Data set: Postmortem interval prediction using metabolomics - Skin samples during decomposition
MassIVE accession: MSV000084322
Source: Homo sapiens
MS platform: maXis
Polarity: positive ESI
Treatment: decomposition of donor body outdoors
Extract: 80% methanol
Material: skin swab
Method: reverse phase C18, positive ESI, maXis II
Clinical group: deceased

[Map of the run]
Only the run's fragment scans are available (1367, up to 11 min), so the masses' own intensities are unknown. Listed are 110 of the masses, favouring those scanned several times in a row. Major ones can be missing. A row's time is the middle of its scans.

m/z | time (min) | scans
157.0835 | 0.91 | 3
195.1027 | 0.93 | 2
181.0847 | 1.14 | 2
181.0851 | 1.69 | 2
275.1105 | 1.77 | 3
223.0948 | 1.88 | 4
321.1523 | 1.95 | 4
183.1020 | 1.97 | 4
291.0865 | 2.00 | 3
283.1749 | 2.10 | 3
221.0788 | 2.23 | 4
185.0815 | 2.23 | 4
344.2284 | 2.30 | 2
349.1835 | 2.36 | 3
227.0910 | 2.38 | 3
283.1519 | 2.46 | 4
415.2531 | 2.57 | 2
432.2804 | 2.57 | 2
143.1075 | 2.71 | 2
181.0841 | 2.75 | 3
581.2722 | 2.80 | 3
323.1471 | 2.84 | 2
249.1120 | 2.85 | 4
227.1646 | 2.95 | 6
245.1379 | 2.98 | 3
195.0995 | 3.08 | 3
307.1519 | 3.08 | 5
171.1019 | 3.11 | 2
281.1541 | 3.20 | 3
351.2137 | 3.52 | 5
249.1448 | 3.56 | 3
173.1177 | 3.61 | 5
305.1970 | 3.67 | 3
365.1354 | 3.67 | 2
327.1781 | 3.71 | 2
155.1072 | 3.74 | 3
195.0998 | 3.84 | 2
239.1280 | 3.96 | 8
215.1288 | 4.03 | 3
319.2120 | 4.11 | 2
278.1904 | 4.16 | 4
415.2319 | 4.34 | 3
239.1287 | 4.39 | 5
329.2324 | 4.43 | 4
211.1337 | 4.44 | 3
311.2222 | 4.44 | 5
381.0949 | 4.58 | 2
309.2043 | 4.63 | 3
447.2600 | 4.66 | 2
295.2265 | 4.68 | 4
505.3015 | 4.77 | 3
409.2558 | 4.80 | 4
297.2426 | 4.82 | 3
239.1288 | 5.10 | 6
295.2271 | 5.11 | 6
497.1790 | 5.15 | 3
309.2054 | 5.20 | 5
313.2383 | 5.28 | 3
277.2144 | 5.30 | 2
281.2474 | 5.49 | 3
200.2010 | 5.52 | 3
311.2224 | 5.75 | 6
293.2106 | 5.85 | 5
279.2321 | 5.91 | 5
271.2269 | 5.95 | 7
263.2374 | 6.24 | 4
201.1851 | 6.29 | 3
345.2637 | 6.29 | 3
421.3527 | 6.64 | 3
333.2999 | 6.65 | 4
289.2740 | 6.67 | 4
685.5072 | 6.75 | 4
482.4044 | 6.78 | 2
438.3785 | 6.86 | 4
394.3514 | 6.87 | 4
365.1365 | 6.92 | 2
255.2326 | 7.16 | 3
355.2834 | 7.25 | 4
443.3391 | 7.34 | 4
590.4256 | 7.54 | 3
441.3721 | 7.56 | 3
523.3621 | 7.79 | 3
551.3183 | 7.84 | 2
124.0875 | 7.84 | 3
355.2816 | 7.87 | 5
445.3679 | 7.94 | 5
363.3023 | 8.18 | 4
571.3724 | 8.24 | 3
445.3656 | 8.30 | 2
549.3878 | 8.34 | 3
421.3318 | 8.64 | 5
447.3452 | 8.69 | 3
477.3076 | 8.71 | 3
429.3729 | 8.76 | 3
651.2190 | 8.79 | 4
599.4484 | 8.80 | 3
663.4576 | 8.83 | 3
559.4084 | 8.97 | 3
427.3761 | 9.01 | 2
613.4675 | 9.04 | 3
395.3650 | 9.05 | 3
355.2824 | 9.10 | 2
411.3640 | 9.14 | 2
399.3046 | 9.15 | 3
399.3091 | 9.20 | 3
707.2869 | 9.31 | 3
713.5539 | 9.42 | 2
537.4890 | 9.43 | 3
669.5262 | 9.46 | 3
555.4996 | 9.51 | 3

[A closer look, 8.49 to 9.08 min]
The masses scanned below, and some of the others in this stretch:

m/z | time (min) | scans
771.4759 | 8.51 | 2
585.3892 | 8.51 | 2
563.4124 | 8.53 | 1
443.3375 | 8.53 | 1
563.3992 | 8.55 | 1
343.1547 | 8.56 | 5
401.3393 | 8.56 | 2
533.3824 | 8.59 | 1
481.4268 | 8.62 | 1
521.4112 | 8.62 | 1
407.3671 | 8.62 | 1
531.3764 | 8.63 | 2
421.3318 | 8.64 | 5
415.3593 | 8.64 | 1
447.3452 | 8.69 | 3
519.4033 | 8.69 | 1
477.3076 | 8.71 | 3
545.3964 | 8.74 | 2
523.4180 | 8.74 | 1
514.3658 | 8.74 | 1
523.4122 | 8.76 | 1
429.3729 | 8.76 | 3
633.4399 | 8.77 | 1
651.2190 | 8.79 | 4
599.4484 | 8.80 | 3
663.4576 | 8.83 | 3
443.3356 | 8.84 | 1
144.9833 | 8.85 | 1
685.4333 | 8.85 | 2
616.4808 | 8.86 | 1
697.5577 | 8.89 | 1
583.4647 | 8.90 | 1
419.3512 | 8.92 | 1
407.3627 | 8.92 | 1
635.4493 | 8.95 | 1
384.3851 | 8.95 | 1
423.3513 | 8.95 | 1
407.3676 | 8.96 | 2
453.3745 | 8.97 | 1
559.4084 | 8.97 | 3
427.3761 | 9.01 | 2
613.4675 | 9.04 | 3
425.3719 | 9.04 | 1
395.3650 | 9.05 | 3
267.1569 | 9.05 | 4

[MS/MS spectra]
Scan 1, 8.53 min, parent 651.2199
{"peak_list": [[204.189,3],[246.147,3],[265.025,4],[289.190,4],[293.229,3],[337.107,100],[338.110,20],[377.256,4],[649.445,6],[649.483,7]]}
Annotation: Tentative composition C36H36NaO10+. This scan alone may not settle the call. Confidence 0.90.

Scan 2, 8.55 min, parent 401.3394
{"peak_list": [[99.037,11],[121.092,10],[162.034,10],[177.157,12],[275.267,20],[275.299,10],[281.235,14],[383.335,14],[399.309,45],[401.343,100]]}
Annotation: Tentative composition C27H45O2+.

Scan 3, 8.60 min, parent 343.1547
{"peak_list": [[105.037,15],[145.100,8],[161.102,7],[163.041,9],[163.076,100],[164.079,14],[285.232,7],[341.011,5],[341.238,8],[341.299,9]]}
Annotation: Tentatively Di(propylene glycol) dibenzoate, CC(COCC(C)OC(=O)c1ccccc1)OC(=O)c1ccccc1 (C20H22O5, [M+H]+). This scan alone may not settle the call. Confidence 0.70.
Peak formulas, by exact mass: m/z 163.076 C10H11O2+ | m/z 145.100 C11H13+
Ranked candidates for C20H22O5 [M+H]+: 0.70 Di(propylene glycol) dibenzoate, CC(COCC(C)OC(=O)c1ccccc1)OC(=O)c1ccccc1 | 0.04 2-(2-benzoyloxypropoxy)propyl benzoate, CC(COC(=O)c1ccccc1)OCC(C)OC(=O)c1ccccc1 | 0.26 none of these

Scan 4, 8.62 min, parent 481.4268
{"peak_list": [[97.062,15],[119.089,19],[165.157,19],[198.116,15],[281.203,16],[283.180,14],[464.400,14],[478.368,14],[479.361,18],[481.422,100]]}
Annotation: Neutral losses: NH3 to 464.400.

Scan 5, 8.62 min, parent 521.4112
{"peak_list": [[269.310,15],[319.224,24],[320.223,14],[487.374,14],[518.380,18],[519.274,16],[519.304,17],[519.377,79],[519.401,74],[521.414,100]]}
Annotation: Tentative composition C30H58NaO5+. This ion alone may not settle the call.

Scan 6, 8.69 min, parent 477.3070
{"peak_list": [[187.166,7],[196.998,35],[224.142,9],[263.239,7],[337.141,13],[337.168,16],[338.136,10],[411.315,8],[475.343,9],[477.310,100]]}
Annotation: Tentative composition C26H47NaO4P+. This ion alone may not settle the call.

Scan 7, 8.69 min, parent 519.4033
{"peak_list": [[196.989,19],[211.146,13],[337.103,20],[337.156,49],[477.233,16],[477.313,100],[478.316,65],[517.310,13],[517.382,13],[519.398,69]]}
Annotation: Tentative composition C30H56NaO5+. This ion alone may not settle the call. Some main peaks are unassigned, so the spectrum may be mixed.

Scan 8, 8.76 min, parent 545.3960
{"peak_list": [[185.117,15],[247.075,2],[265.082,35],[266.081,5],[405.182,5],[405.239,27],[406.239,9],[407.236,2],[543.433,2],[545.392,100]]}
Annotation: Tentative composition C32H58KO4+. This ion alone may not settle the call. Confidence 0.67.
Peak formulas, by exact mass: m/z 545.392 C32H58KO4+ (precursor) | m/z 405.239 C22H38KO4+ | m/z 265.082 C12H18KO4+ | m/z 185.117 C10H17O3+

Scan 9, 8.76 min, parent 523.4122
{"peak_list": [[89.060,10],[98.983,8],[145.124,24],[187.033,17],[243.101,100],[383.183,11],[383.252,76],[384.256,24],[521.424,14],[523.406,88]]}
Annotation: By mass alone: 145.124 C8H17O2+, 89.060 C4H9O2+.

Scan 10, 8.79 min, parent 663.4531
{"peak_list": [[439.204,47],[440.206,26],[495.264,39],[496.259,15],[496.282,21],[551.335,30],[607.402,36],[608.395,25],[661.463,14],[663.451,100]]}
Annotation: Ion formula C42H64O4P+; adduct and structure open.

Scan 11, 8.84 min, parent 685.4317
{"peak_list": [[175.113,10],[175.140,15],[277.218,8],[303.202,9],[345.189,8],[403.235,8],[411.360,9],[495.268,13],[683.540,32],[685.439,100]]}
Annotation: Ion formula C42H63NaO4P+; adduct and structure open. This ion alone may not settle the call.

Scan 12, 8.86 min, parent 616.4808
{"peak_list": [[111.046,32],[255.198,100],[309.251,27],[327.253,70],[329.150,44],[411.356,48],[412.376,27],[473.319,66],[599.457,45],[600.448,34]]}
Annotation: Tentative composition C34H66NO8+. This scan alone may not settle the call.

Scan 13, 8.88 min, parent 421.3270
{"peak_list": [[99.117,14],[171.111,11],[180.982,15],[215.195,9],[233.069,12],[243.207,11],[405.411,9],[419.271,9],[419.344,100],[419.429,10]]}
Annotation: Tentative composition C24H46NaO4+. This ion alone may not settle the call.

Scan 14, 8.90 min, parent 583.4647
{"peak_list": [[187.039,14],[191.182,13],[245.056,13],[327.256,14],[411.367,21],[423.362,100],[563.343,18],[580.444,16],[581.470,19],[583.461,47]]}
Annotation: Tentative composition C38H63O4+. This scan alone may not settle the call.

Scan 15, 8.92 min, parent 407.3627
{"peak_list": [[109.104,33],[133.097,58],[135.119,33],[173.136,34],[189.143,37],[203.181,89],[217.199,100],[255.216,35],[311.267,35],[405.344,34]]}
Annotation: Tentative composition C30H47+. This scan alone may not settle the call.

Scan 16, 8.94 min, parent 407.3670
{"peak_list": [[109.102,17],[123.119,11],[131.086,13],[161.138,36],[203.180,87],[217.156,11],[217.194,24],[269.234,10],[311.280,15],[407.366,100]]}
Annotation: Tentative composition C30H47+. Confidence 0.66.
Peak formulas, by exact mass: m/z 407.366 C30H47+ (precursor) | m/z 217.194 C16H25+ | m/z 203.180 C15H23+ | m/z 131.086 C10H11+ | m/z 123.119 C9H15+ | m/z 109.102 C8H13+

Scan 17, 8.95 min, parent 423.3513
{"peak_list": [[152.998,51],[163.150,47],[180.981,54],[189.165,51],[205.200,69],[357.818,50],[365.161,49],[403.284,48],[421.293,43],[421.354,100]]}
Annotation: By mass alone: 163.150 C12H19+.

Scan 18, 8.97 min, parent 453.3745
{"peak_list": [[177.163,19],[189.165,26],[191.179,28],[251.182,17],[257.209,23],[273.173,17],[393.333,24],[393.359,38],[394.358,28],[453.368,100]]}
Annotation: Ion formula C31H49O2+; adduct and structure open. This scan alone may not settle the call. Some main peaks are unassigned, so the spectrum may be mixed.

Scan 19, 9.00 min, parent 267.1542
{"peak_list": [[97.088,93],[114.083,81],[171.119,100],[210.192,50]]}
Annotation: Tentative composition C13H24NaO4+. This scan alone may not settle the call.

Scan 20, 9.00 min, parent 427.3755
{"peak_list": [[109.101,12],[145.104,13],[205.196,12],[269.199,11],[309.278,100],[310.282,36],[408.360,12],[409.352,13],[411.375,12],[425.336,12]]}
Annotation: Not annotated.

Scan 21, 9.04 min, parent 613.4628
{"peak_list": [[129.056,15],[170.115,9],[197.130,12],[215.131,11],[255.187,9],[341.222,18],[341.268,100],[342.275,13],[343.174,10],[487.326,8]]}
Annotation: Tentative composition C35H65O8+. This ion alone may not settle the call. Confidence 0.52.
Peak formulas, by exact mass: m/z 487.326 C26H47O8+ | m/z 343.174 C17H27O7+ | m/z 341.268 C20H37O4+ | m/z 129.056 C6H9O3+

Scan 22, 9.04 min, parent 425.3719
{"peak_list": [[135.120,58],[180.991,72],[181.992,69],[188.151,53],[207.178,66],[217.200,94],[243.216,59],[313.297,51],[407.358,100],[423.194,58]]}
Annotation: Tentative composition C30H49O+. This scan alone may not settle the call. Some main peaks are unassigned, so the spectrum may be mixed.

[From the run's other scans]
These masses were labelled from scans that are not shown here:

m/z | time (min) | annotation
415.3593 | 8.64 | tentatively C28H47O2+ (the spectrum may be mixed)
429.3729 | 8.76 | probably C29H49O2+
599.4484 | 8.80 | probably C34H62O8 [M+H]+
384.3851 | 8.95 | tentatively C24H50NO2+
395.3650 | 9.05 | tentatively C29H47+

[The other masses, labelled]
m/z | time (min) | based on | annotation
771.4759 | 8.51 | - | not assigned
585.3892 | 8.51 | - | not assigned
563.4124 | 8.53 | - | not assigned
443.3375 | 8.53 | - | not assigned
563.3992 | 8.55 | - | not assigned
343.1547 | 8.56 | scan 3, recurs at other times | tentatively Di(propylene glycol) dibenzoate, C20H22O5 [M+H]+, usually a lab contaminant (perhaps background, or a peak's tail)
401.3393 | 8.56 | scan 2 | tentatively C27H45O2+
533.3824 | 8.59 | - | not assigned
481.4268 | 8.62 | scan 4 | not assigned
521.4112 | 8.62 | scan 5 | tentatively C30H58NaO5+
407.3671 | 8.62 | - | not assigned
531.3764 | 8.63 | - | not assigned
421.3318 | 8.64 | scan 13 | tentatively C24H46NaO4+
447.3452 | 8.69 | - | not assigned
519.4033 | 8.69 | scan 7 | tentatively C30H56NaO5+ (the spectrum may be mixed)
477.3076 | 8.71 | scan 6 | tentatively C26H47NaO4P+
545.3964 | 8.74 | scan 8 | tentatively C32H58KO4+
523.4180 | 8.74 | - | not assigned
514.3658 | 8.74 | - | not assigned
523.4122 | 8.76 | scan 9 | not assigned
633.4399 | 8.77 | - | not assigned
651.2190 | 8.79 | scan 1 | tentatively C36H36NaO10+
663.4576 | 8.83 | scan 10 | probably C42H64O4P+
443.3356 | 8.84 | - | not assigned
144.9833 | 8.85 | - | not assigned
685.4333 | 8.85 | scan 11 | probably C42H63NaO4P+
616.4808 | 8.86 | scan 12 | tentatively C34H66NO8+
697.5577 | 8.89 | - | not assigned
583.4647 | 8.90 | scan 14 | tentatively C38H63O4+
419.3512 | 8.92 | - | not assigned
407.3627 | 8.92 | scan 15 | tentatively C30H47+
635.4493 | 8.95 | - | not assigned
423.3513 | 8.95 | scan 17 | not assigned
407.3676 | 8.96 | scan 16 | tentatively C30H47+
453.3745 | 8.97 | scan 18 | probably C31H49O2+ (the spectrum may be mixed)
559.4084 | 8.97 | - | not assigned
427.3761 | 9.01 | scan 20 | not assigned
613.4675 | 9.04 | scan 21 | tentatively C35H65O8+
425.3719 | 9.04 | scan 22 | tentatively C30H49O+ (the spectrum may be mixed)
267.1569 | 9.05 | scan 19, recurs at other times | tentatively C13H24NaO4+ (perhaps background, or a peak's tail)